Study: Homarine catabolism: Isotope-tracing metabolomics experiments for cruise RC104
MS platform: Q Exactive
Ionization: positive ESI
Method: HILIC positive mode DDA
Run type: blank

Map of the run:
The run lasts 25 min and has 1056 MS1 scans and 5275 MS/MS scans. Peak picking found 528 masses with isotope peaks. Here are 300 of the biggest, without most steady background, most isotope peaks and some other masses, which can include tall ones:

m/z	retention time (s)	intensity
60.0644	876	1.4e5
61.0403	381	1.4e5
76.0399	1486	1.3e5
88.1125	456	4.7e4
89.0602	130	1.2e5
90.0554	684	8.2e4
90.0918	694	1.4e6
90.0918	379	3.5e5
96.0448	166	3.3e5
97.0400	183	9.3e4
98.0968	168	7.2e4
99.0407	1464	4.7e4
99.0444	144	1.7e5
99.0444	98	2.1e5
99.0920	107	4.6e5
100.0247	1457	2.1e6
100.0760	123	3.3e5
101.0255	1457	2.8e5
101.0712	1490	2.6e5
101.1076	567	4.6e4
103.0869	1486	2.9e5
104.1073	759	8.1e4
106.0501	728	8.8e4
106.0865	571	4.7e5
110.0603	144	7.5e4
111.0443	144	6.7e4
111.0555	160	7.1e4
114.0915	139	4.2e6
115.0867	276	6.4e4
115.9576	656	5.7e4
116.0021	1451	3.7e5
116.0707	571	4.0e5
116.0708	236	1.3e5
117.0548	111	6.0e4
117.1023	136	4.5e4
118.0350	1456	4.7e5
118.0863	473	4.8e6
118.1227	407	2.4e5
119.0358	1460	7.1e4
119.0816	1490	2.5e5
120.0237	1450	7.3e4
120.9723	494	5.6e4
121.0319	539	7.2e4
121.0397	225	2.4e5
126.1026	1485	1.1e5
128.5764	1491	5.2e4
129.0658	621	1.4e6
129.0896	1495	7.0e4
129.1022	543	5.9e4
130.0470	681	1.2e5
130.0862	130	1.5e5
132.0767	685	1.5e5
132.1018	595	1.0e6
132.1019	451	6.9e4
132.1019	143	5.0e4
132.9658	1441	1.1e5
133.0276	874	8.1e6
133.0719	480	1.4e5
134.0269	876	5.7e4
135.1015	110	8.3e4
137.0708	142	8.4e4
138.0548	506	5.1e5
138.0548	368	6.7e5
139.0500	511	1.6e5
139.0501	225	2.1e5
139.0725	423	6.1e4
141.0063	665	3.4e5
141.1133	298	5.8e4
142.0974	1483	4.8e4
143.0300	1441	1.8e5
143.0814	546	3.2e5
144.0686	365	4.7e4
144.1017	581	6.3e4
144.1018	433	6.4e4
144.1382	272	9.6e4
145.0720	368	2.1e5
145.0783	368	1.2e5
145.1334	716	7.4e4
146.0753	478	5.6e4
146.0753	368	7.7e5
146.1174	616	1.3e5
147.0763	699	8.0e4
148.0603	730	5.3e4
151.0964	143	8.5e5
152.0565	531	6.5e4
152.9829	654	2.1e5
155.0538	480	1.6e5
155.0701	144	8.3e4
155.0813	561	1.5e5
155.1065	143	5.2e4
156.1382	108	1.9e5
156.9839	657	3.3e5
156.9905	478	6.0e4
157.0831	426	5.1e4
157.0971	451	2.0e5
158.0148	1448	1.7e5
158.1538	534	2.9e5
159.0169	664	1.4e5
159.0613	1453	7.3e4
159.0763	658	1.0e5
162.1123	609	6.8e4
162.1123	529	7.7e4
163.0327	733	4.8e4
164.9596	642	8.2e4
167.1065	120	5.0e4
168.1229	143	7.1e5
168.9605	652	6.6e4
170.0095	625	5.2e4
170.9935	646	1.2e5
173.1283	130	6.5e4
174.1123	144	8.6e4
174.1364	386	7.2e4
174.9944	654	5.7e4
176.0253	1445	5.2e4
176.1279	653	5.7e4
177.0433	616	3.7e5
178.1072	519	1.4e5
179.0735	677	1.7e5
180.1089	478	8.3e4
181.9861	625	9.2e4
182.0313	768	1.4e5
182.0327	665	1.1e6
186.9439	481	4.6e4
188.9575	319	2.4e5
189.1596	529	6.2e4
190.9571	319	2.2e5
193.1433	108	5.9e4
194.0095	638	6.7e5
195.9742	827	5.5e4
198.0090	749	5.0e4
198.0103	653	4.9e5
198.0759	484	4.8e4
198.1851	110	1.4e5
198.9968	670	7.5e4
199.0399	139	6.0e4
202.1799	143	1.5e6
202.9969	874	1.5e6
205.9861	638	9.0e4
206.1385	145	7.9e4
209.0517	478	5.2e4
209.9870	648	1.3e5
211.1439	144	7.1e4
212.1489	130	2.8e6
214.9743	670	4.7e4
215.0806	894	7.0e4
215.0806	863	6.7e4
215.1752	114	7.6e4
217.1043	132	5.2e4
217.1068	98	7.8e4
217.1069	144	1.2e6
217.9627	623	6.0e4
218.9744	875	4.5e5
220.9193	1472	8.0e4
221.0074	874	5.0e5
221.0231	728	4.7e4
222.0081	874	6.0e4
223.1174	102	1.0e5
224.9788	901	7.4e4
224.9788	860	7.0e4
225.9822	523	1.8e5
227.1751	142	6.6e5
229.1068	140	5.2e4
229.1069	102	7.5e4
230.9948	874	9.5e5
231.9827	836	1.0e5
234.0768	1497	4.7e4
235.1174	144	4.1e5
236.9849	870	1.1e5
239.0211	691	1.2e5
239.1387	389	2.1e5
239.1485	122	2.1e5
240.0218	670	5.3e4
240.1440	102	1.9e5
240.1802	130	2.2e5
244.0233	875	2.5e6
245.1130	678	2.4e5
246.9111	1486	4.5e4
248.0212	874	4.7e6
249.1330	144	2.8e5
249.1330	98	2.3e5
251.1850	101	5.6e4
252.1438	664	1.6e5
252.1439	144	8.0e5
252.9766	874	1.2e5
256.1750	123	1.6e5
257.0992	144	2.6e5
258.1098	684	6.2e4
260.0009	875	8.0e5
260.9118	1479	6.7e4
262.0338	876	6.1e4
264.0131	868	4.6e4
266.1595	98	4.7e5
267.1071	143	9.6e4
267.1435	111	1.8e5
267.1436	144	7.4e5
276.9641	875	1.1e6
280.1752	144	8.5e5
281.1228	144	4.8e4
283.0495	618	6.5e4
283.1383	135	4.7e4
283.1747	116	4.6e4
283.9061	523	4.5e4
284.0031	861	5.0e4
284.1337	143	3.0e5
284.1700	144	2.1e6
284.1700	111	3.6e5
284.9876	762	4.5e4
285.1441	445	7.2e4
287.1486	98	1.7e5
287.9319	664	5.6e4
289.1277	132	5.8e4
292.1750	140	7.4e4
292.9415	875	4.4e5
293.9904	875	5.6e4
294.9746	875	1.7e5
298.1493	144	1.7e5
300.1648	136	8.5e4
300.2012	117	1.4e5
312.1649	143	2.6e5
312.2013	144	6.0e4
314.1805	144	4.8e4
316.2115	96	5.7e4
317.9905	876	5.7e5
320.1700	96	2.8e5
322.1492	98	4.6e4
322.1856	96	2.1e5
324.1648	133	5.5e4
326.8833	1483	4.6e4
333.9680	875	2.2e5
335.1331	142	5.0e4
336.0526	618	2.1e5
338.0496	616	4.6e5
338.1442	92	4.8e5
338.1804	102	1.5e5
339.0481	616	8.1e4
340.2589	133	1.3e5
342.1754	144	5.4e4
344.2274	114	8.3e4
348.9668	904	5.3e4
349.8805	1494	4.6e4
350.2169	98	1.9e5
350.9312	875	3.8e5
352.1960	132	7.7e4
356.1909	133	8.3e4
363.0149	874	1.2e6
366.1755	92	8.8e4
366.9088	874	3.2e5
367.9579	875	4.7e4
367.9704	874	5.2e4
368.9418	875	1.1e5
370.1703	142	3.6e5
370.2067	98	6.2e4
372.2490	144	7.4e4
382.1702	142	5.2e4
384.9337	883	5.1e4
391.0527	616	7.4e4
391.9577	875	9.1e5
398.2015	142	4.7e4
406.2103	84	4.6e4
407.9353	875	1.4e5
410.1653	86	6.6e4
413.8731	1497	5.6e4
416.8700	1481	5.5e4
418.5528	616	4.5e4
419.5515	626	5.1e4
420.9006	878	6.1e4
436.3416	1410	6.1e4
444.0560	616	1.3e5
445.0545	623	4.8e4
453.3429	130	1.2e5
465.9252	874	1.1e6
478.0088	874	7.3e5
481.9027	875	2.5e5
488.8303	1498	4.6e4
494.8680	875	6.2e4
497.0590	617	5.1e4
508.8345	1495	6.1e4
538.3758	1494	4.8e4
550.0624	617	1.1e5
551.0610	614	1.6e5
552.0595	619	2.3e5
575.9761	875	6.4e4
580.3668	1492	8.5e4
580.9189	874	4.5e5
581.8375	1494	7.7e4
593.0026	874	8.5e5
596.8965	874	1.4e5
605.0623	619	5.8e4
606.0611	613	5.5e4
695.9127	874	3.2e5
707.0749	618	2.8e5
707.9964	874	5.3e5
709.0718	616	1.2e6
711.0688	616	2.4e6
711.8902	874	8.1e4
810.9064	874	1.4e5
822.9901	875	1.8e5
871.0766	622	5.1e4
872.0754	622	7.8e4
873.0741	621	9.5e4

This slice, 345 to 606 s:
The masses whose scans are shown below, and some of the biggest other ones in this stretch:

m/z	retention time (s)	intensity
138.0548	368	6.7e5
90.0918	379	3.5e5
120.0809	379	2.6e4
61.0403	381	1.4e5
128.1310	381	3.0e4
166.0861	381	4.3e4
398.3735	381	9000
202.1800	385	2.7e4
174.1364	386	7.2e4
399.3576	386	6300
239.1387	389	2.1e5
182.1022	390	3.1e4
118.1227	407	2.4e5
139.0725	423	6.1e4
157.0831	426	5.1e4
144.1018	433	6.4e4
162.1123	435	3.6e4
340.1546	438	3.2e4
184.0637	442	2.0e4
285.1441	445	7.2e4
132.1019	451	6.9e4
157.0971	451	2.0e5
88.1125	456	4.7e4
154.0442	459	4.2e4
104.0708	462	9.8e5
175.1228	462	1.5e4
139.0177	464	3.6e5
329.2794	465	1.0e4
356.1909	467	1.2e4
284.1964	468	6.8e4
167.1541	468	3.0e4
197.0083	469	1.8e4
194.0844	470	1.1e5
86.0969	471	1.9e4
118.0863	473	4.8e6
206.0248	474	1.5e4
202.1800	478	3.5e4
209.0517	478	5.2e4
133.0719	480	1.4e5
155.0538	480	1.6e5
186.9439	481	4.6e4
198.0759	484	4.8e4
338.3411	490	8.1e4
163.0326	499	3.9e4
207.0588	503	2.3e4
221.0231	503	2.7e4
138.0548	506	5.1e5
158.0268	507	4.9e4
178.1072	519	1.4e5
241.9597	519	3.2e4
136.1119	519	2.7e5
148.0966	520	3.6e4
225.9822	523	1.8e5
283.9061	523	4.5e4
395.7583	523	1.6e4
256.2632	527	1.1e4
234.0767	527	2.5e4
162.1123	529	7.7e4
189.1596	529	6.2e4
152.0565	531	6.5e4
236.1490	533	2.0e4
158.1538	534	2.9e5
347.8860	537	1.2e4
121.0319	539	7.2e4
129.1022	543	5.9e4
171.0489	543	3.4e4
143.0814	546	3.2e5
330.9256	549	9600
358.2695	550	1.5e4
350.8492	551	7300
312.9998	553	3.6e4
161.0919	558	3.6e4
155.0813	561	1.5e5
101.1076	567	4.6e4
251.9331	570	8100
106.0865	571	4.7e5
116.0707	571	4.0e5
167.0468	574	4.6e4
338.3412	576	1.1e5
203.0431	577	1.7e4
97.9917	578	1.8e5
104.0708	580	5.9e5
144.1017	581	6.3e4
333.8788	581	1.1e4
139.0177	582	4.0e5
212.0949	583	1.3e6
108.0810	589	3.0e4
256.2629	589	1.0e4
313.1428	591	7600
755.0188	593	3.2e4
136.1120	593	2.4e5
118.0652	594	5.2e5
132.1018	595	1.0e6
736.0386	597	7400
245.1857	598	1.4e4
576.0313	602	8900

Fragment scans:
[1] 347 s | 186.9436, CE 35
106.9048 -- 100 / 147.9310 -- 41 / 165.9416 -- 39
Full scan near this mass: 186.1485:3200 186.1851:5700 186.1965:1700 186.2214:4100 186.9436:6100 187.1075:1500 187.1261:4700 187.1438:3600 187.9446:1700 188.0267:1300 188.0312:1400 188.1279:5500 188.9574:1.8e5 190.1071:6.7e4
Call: Likely inorganic or metal-containing ion. The spectrum may be mixed.

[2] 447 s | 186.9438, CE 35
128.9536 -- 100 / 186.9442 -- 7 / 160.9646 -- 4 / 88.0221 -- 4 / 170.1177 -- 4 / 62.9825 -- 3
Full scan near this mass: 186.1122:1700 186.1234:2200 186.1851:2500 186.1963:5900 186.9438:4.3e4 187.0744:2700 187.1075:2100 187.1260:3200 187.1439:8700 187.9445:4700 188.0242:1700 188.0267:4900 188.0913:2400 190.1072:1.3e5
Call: Likely inorganic or metal-containing ion.

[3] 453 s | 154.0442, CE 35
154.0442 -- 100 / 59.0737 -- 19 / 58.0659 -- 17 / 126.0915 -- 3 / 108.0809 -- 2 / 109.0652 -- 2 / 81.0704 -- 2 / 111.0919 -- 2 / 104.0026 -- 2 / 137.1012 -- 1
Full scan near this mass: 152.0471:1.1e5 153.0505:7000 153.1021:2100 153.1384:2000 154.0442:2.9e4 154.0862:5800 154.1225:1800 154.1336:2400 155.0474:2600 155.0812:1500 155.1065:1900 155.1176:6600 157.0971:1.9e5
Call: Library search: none. Formula: undetermined. By mass alone: 109.0652 C7H9O+, 81.0704 C6H9+.

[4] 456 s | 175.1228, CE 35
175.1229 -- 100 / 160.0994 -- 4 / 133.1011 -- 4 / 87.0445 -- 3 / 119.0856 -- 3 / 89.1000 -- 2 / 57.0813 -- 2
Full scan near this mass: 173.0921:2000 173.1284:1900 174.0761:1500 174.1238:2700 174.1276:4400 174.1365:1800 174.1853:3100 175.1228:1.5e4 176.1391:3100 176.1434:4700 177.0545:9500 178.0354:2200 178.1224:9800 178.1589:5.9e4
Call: Ion C11H15N2+, likely [M+H]+ of C11H14N2; structure open.
Peak formulas, by exact mass:
- 119.0856: C9H11+ (C2H4N2 lost)
- 133.1011: C10H13+ (CH2N2 lost)
- 160.0994: C10H12N2+•
- 175.1229: C11H15N2+ precursor
Chance of each structure:
- 2-but-1-en-2-yl-6-ethenylpyridin-3-amine, C=Cc1ccc(N)c(C(=C)CC)n1 as [M+H]+ 9%
- 4,5,6,7-tetramethyl-2H-benzimidazole, Cc1c(C)c(C)c2c(c1C)=NCN=2 as [M+H]+ 5%
- 1,2,3,6-tetramethylpyrrolo[1,2-a]pyrazin-2-ium, Cc1ccc2c(C)[n+](C)c(C)cn12 as [M]+ 3%
- none of these 83%

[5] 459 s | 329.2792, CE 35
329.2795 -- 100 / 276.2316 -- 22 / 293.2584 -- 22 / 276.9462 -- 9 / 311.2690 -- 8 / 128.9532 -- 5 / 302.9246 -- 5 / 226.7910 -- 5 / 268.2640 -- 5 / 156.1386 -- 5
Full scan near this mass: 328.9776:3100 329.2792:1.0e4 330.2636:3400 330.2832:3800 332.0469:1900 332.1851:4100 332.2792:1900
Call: Ion formula probably C18H37N2O3+.

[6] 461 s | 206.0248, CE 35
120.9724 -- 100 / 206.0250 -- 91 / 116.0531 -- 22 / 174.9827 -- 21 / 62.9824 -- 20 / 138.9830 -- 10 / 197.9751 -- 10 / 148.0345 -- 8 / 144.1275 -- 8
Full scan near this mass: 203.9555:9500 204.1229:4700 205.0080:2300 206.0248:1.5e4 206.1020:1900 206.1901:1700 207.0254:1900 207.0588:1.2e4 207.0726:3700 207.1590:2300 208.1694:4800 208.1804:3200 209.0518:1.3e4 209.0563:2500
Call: Likely inorganic or metal-containing ion.

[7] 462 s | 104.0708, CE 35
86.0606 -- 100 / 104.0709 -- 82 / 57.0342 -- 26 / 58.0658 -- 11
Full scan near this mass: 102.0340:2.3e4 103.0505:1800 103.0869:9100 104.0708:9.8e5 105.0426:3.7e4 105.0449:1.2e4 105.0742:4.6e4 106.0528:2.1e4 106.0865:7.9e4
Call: [M+H]+ of C4H9NO2, probably 3-aminoisobutanoic acid, CC(CN)C(=O)O.
Peak formulas, by exact mass:
- 57.0342: C3H5O+ (CH5NO lost)
- 58.0658: C3H8N+ (CH2O2 lost)
- 86.0606: C4H8NO+ (H2O lost)
- 104.0709: C4H10NO2+ precursor
Chance of each structure for C4H9NO2 [M+H]+:
- 3-aminoisobutanoic acid, CC(CN)C(=O)O 80%
- none of these 20%

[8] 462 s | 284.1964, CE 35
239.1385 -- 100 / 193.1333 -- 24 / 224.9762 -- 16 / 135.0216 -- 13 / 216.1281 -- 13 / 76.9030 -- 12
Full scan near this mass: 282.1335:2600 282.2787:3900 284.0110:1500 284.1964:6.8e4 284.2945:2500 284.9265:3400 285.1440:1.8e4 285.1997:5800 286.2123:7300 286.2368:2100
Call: Ion formula probably C14H26N3O3+. This scan alone may not settle the call.

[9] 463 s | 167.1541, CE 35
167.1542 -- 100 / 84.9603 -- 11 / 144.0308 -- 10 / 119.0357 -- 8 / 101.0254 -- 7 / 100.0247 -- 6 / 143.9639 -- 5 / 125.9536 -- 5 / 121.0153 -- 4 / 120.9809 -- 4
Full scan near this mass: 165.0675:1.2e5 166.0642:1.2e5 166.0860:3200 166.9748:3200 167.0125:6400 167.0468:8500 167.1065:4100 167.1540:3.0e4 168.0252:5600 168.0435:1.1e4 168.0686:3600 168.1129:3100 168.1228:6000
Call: Ion formula C10H19N2+; adduct and structure open. This scan alone may not settle the call. The spectrum may be mixed.

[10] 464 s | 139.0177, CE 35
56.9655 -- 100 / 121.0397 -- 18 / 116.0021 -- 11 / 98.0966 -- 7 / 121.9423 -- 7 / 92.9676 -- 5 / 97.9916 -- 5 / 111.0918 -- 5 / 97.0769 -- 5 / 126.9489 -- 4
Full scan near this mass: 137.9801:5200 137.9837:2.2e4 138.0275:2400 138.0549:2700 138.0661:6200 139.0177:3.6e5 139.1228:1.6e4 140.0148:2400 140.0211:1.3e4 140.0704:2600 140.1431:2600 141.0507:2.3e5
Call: Likely calcium adduct ion: CaC4H7N2O+. This scan alone may not settle the call.

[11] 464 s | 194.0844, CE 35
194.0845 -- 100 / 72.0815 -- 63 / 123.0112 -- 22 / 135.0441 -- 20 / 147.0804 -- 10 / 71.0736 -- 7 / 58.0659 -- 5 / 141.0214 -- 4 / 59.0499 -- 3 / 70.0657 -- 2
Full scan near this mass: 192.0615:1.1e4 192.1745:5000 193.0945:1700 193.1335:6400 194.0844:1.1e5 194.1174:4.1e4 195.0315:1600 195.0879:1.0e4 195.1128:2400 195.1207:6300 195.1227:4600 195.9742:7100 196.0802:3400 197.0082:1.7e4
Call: Ion formula probably C7H16NO3S+.
Peak formulas, by exact mass:
- 58.0659: C3H8N+
- 59.0499: C3H7O+
- 72.0815: C4H10N+
- 123.0112: C3H7O3S+ (C4H9N lost)
- 194.0845: C7H16NO3S+ precursor

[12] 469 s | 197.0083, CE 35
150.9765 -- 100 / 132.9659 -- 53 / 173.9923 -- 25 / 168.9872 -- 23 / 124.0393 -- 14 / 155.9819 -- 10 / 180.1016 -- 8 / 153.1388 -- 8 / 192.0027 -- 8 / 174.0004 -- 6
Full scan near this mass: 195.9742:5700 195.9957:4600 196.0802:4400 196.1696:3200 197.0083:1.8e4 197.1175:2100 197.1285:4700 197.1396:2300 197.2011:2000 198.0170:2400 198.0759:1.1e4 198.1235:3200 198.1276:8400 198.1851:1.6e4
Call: Likely inorganic or metal-containing ion.

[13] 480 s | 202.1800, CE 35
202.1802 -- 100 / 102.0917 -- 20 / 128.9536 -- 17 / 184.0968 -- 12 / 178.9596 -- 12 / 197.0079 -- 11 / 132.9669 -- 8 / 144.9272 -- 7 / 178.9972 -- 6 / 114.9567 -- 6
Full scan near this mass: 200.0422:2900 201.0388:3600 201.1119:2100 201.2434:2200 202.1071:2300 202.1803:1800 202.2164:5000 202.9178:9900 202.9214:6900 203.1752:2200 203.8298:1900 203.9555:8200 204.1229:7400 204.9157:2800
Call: Ion formula probably C11H24NO2+. The spectrum may be mixed.

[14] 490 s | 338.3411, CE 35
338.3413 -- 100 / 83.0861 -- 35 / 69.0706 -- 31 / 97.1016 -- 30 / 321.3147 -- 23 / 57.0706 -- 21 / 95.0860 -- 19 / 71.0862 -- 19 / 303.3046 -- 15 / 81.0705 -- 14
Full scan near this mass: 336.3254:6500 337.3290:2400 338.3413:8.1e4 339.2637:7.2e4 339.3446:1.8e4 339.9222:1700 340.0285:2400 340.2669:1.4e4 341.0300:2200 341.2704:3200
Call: Ion formula C22H44NO+; adduct and structure open. Likely class: Fatty Acyls.
Peak formulas, by exact mass:
- 57.0706: C4H9+
- 69.0706: C5H9+
- 71.0862: C5H11+
- 81.0705: C6H9+
- 83.0861: C6H11+
- 95.0860: C7H11+
- 97.1016: C7H13+
- 303.3046: C22H39+ (H2O + NH3 lost)
- 338.3413: C22H44NO+ precursor

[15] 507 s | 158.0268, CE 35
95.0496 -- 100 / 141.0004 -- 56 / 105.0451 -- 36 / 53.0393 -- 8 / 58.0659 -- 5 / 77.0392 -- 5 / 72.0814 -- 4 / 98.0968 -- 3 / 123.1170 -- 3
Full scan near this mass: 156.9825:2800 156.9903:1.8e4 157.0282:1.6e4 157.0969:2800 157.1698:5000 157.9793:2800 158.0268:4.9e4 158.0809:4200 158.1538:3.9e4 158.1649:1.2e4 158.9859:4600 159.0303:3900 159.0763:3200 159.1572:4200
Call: Ion formula C6H8NO2S+; adduct and structure open. Likely class: Benzene and substituted derivatives.
Peak formulas, by exact mass:
- 53.0393: C4H5+
- 58.0659: C3H8N+ (C3O2S lost)
- 77.0392: C6H5+ (H3NO2S lost)
- 95.0496: C6H7O+ (HNOS lost)
- 141.0004: C6H5O2S+ (NH3 lost)

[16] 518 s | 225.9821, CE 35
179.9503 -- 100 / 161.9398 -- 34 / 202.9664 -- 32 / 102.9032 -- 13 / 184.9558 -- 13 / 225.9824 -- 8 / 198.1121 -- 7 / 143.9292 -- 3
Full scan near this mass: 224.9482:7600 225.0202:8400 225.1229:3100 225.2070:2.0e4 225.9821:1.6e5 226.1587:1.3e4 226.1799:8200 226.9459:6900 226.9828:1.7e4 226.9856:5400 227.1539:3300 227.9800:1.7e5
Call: Likely inorganic or metal-containing ion.

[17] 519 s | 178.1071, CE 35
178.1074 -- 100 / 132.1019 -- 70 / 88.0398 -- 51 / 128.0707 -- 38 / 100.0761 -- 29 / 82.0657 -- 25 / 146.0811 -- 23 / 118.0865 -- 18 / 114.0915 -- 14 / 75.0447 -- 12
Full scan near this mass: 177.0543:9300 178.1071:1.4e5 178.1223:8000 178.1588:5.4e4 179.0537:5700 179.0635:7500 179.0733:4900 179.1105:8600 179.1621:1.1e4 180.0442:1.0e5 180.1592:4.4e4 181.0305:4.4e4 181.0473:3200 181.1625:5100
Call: Ion C7H16NO4+, likely [M+H]+ of C7H15NO4; structure open. Likely class: Carboxylic acids and derivatives.
Peak formulas, by exact mass:
- 75.0447: C3H7O2+
- 82.0657: C5H8N+
- 88.0398: C3H6NO2+ (C4H10O2 lost)
- 100.0761: C5H10NO+ (C2H6O3 lost)
- 114.0915: C6H12NO+ (CH2O2 + H2O lost)
- 118.0865: C5H12NO2+ (C2H4O2 lost)
- 128.0707: C6H10NO2+
- 132.1019: C6H14NO2+ (CH2O2 lost)
- 146.0811: C6H12NO3+ (CH4O lost)
- 178.1074: C7H16NO4+ precursor

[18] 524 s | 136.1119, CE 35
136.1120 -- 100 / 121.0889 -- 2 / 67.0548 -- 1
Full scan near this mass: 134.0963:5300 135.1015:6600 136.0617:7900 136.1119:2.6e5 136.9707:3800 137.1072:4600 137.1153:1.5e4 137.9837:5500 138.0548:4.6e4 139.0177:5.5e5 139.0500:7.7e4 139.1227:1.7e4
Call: Ion formula C9H14N+; adduct and structure open.
Peak formulas, by exact mass:
- 67.0548: C5H7+ (C4H7N lost)
- 121.0889: C8H11N+•
- 136.1120: C9H14N+ precursor

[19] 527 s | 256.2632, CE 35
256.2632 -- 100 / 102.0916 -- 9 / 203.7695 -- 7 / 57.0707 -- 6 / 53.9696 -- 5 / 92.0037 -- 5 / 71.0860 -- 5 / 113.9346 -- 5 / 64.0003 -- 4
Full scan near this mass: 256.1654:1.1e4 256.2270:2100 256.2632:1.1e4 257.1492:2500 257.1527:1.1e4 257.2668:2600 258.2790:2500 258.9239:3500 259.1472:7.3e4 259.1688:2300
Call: Ion formula probably C16H34NO+. The spectrum may be mixed.

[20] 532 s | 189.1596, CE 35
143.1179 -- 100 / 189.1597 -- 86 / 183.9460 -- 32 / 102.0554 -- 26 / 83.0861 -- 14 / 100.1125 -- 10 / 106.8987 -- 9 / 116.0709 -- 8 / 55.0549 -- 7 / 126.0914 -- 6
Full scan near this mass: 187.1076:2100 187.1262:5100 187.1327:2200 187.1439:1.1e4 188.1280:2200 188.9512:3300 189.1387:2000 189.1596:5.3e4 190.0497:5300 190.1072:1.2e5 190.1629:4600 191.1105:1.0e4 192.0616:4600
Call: Ion formula C9H21N2O2+; adduct and structure open.
Peak formulas, by exact mass:
- 55.0549: C4H7+
- 83.0861: C6H11+
- 100.1125: C6H14N+ (C3H7NO2 lost)
- 102.0554: C4H8NO2+ (C5H13N lost)
- 116.0709: C5H10NO2+ (C4H11N lost)
- 126.0914: C7H12NO+
- 143.1179: C7H15N2O+ (C2H6O lost)
- 189.1597: C9H21N2O2+ precursor

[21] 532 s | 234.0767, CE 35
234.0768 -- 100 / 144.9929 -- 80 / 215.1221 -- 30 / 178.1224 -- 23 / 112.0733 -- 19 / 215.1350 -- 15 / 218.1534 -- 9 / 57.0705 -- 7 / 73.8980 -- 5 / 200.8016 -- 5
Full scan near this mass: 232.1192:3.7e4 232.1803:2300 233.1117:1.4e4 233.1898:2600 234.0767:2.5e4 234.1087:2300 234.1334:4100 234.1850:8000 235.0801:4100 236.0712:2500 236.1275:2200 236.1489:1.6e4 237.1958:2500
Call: Ion C7H17NNaO4S+, likely [M+Na]+ of C7H17NO4S; structure open. Likely class: Organic sulfonic acids and derivatives. This scan alone may not settle the call.
Peak formulas, by exact mass:
- 57.0705: C4H9+
- 112.0733: C4H11NNaO+
- 144.9929: C3H6NaO3S+ (C4H11NO lost)
- 234.0768: C7H17NNaO4S+ precursor
Chance of each structure for C7H17NO4S [M+Na]+:
- C[N+](C)(CCO)CCCS(=O)(=O)[O-] 43%
- none of these 57%

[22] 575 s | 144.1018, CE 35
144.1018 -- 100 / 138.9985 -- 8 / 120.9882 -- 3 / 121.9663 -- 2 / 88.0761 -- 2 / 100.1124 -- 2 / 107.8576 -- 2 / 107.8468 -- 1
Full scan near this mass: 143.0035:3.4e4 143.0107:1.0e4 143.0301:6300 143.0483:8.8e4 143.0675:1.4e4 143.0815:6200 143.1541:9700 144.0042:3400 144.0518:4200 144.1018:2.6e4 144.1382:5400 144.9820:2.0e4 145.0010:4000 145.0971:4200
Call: Ion formula probably C7H14NO2+.

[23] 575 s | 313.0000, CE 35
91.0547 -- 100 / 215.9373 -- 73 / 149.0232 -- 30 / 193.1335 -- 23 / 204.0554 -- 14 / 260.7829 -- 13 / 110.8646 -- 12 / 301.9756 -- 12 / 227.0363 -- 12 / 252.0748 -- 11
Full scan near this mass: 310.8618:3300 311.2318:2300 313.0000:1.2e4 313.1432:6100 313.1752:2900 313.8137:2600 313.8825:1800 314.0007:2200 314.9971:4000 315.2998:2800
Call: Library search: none. Formula: undetermined. By mass alone: 149.0232 C8H5O3+, 91.0547 C7H7+. Commonly read as 149.0232 (phthalate), 91.0547 (benzyl or tropylium), though other structures fit.

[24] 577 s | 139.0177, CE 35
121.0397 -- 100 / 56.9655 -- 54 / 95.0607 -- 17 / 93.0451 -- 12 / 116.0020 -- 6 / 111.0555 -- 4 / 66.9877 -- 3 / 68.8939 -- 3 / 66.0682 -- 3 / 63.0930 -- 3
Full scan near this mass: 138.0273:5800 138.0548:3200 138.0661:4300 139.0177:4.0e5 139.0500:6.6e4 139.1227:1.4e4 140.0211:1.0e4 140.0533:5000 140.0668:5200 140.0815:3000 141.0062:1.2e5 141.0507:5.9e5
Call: Likely calcium adduct ion: CaC4H7N2O+. This scan alone may not settle the call.

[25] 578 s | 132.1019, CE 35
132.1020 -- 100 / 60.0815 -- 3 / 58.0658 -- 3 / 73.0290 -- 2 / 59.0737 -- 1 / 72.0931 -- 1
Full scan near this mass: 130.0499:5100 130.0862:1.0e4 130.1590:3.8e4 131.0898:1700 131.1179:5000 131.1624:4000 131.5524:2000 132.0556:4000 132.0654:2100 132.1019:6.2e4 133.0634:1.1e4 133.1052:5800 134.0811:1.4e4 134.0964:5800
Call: Likely Beta-alanine betaine, C[N+](C)(C)CCC(=O)[O-] or a close isomer (C6H13NO2, [M+H]+). Likely class: Organonitrogen compounds.
Peak formulas, by exact mass:
- 58.0658: C3H8N+ dimethyliminium
- 60.0815: C3H10N+ protonated trimethylamine
- 73.0290: C3H5O2+ (C3H9N lost)
- 132.1020: C6H14NO2+ precursor

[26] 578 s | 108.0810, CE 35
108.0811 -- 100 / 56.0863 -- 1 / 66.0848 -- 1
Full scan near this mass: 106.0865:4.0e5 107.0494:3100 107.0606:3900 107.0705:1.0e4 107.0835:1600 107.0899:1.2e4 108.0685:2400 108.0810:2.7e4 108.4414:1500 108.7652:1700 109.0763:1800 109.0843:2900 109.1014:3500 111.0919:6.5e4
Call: Ion formula probably C7H10N+. May be an in-source fragment.

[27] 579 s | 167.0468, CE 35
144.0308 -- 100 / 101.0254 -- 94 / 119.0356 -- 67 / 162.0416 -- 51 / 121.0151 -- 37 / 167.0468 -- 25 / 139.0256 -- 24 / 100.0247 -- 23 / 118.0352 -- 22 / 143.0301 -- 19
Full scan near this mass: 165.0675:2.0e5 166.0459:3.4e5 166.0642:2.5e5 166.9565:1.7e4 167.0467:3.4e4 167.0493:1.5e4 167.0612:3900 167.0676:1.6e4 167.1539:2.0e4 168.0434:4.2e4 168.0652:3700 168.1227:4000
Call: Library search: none. Formula: undetermined. The spectrum may be mixed.

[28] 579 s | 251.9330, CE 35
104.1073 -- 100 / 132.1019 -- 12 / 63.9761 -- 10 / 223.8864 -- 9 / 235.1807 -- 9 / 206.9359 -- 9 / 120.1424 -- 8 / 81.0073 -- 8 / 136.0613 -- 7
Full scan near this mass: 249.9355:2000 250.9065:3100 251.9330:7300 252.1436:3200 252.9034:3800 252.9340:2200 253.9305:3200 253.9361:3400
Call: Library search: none. Formula: undetermined.

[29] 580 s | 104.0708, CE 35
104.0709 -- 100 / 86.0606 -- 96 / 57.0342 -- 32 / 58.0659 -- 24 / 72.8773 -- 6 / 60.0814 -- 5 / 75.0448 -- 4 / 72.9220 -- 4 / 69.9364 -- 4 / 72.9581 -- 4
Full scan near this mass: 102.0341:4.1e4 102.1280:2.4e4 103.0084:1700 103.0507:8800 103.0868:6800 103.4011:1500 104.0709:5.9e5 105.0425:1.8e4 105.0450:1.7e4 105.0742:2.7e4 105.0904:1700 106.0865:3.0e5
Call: [M+H]+ of C4H9NO2, probably 3-aminoisobutanoic acid, CC(CN)C(=O)O.
Peak formulas, by exact mass:
- 57.0342: C3H5O+ (CH5NO lost)
- 58.0659: C3H8N+ (CH2O2 lost)
- 60.0814: C3H10N+ (CO2 lost)
- 75.0448: C3H7O2+ (CH3N lost)
- 86.0606: C4H8NO+ (H2O lost)
- 104.0709: C4H10NO2+ precursor
Chance of each structure for C4H9NO2 [M+H]+:
- 3-aminoisobutanoic acid, CC(CN)C(=O)O 79%
- none of these 21%

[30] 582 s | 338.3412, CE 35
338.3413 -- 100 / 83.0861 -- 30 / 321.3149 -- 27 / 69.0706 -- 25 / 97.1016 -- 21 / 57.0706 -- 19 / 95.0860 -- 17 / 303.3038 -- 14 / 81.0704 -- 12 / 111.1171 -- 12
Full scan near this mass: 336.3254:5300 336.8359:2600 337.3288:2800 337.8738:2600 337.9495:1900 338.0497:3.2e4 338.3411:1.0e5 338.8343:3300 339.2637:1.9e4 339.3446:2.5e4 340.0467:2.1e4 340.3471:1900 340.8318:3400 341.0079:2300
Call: Ion C22H44NO+, likely [M+H]+ of C22H43NO; structure open. Likely class: Fatty Acyls.
Peak formulas, by exact mass:
- 57.0706: C4H9+
- 69.0706: C5H9+
- 81.0704: C6H9+
- 83.0861: C6H11+
- 95.0860: C7H11+
- 97.1016: C7H13+
- 111.1171: C8H15+
- 338.3413: C22H44NO+ precursor

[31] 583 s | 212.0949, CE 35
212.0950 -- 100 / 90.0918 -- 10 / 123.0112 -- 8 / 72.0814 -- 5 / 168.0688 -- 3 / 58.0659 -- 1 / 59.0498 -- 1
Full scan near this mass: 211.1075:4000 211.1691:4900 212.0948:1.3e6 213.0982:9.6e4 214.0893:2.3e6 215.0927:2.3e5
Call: Ion formula C7H18NO4S+; adduct and structure open. Likely class: Organic sulfonic acids and derivatives.
Peak formulas, by exact mass:
- 58.0659: C3H8N+
- 59.0498: C3H7O+
- 72.0814: C4H10N+
- 90.0918: C4H12NO+
- 123.0112: C3H7O3S+ (C4H11NO lost)
- 168.0688: C5H14NO3S+ (C2H4O lost)
- 212.0950: C7H18NO4S+ precursor

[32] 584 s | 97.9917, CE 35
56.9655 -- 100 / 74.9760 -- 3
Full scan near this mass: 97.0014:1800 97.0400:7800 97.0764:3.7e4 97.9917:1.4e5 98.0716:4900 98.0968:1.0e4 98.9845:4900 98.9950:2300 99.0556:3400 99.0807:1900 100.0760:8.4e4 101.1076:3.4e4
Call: Likely inorganic or metal-containing ion. This scan alone may not settle the call.

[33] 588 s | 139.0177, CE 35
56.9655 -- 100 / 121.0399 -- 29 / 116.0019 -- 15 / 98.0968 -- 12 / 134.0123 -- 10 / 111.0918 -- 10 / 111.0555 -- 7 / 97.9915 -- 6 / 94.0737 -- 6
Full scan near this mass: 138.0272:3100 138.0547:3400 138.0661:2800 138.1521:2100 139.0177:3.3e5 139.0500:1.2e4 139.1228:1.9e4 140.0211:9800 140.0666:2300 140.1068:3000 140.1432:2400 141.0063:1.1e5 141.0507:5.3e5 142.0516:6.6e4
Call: Likely inorganic or metal-containing ion.

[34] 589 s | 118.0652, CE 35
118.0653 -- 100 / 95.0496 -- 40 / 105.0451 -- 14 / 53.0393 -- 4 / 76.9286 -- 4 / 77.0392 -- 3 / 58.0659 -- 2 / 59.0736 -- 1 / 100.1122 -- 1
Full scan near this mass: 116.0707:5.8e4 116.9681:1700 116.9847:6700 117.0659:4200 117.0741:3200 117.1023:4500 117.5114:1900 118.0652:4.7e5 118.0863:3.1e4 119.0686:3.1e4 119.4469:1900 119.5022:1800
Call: Ion formula probably C8H8N+.

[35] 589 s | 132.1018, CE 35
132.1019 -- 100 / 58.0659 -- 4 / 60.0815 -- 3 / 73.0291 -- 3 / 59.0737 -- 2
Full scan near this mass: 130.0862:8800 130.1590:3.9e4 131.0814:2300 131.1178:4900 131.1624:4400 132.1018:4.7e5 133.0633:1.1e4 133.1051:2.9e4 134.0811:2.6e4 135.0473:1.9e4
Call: Likely Beta-alanine betaine, C[N+](C)(C)CCC(=O)[O-] or a close isomer (C6H13NO2, [M+H]+). Likely class: Organonitrogen compounds.
Peak formulas, by exact mass:
- 58.0659: C3H8N+ dimethyliminium
- 60.0815: C3H10N+ protonated trimethylamine
- 73.0291: C3H5O2+ (C3H9N lost)
- 132.1019: C6H14NO2+ precursor

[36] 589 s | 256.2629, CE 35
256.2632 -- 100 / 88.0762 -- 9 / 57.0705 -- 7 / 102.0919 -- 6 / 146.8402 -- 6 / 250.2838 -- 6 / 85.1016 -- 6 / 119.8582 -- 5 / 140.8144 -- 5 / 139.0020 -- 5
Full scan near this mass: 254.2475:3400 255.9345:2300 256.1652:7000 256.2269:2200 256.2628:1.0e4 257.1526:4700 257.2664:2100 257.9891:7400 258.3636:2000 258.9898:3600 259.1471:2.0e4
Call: Ion formula probably C16H34NO+. The spectrum may be mixed.

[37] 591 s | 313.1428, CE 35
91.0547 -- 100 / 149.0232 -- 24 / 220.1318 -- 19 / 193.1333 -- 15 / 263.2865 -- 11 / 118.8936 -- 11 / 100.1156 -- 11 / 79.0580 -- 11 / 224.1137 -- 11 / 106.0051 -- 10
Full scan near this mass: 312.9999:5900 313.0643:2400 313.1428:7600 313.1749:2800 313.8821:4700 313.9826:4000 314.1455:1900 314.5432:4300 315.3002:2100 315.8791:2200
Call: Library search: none. Candidate ion formulas, none certain: C19H21O4+, score 0.90. Under C19H21O4+: assigned product ions: 149.0232 C8H5O3+, 91.0547 C7H7+. The spectrum may be mixed.

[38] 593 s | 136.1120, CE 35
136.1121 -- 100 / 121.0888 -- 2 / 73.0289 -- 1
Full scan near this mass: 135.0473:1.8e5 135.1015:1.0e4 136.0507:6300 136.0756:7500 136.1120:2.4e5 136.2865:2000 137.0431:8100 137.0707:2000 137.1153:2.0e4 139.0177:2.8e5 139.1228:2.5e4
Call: Ion formula C9H14N+; adduct and structure open. This scan alone may not settle the call.
Peak formulas, by exact mass:
- 121.0888: C8H11N+•
- 136.1121: C9H14N+ precursor

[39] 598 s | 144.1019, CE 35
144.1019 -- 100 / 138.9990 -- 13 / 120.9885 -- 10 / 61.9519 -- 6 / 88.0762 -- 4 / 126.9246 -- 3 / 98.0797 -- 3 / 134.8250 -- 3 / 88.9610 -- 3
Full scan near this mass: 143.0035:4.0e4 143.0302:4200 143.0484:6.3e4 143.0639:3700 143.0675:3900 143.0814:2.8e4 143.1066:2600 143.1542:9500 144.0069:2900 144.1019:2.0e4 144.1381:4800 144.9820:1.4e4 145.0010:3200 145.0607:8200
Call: Ion formula C7H14NO2+; adduct and structure open.

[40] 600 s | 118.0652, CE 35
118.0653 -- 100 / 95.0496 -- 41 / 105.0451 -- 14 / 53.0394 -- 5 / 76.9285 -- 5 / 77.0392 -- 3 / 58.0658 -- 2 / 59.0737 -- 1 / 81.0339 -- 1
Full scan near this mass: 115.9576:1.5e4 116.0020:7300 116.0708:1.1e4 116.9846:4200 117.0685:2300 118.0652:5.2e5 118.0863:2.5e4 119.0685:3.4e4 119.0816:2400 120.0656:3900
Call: Ion formula probably C8H8N+.

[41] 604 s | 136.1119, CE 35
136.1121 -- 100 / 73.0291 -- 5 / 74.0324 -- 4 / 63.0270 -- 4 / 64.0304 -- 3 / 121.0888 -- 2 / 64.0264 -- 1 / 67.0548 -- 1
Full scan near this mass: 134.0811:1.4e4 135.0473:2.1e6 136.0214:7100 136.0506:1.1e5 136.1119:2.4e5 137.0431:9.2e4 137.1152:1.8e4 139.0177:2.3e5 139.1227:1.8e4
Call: Ion formula probably C9H14N+.

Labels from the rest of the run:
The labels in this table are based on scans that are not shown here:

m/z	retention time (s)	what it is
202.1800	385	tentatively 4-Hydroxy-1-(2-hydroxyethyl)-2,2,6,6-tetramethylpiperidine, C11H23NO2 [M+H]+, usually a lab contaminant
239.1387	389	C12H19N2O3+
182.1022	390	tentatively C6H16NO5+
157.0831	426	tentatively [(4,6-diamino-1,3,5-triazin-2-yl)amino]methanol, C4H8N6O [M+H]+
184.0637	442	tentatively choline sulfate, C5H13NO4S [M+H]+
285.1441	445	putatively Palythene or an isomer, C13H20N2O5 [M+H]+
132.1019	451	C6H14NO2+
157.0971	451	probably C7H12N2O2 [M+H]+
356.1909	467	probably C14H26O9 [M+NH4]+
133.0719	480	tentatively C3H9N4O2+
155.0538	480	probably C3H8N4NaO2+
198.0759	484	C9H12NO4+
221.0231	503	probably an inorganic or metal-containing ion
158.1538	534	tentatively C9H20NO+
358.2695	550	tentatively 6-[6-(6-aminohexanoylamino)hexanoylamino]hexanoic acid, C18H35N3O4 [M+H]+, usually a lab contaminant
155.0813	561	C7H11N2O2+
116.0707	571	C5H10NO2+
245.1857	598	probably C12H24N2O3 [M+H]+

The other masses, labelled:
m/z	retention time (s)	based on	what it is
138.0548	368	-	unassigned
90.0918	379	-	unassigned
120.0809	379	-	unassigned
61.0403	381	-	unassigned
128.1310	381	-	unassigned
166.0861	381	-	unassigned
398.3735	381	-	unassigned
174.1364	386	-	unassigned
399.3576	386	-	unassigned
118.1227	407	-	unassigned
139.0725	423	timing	probably [M+H-H2O]+ of the molecule that gives 157.0831 (C4H8N6O)
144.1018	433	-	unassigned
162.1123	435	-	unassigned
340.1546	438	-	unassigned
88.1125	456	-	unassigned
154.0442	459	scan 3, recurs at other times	unassigned (perhaps background, or a peak's tail)
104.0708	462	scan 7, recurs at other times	likely 3-aminoisobutanoic acid, C4H9NO2 [M+H]+ (perhaps background, or a peak's tail)
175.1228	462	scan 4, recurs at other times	probably C11H14N2 [M+H]+ (perhaps background, or a peak's tail)
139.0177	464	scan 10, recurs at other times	probably a calcium adduct ion (perhaps background, or a peak's tail)
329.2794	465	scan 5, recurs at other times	tentatively C18H37N2O3+ (perhaps background, or a peak's tail)
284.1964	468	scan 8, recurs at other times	tentatively C14H26N3O3+ (perhaps background, or a peak's tail)
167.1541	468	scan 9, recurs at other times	probably C10H19N2+ (the spectrum may be mixed) (perhaps background, or a peak's tail)
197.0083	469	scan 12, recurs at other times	probably an inorganic or metal-containing ion (perhaps background, or a peak's tail)
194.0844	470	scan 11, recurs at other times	tentatively C7H16NO3S+ (perhaps background, or a peak's tail)
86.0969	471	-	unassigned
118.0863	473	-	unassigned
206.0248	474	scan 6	probably an inorganic or metal-containing ion
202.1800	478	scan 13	tentatively C11H24NO2+ (the spectrum may be mixed)
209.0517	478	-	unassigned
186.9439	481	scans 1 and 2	probably an inorganic or metal-containing ion
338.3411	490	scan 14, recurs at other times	C22H44NO+ (perhaps background, or a peak's tail)
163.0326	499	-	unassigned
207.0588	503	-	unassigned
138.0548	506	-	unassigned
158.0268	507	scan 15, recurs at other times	C6H8NO2S+ (perhaps background, or a peak's tail)
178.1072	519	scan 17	probably C7H15NO4 [M+H]+
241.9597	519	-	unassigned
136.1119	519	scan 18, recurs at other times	C9H14N+ (perhaps background, or a peak's tail)
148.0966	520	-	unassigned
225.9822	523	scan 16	probably an inorganic or metal-containing ion
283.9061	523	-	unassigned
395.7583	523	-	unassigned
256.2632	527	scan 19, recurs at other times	tentatively C16H34NO+ (the spectrum may be mixed) (perhaps background, or a peak's tail)
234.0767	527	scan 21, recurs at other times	probably C7H17NO4S [M+Na]+ (perhaps background, or a peak's tail)
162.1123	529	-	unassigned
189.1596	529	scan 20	C9H21N2O2+
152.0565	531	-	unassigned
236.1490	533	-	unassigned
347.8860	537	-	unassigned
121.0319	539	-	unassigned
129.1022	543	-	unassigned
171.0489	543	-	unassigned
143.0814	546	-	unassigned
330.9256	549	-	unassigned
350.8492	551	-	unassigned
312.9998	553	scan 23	unassigned
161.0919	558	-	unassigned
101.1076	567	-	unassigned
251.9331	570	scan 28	unassigned
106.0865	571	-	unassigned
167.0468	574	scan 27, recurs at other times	unassigned (perhaps background, or a peak's tail)
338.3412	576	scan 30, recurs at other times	probably C22H43NO [M+H]+ (perhaps background, or a peak's tail)
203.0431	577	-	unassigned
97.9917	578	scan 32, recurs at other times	probably an inorganic or metal-containing ion (perhaps background, or a peak's tail)
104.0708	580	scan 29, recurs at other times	likely 3-aminoisobutanoic acid, C4H9NO2 [M+H]+ (perhaps background, or a peak's tail)
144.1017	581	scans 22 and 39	tentatively C7H14NO2+
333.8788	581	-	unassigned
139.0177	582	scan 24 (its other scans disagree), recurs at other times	probably a calcium adduct ion (perhaps background, or a peak's tail)
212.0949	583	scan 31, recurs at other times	C7H18NO4S+ (perhaps background, or a peak's tail)
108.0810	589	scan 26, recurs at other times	tentatively C7H10N+ (perhaps background, or a peak's tail)
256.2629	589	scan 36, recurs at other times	tentatively C16H34NO+ (the spectrum may be mixed) (perhaps background, or a peak's tail)
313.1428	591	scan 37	unassigned
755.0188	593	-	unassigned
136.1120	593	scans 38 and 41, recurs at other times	probably C9H14N+ (perhaps background, or a peak's tail)
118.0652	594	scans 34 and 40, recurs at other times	tentatively C8H8N+ (perhaps background, or a peak's tail)
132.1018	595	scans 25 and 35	likely Beta-alanine betaine or an isomer, C6H13NO2 [M+H]+
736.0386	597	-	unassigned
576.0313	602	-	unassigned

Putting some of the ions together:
- At 426 s, 2 masses probably come from one molecule, tentatively [(4,6-diamino-1,3,5-triazin-2-yl)amino]methanol (C4H8N6O): 157.0831 [M+H]+ and 139.0725 [M+H-H2O]+.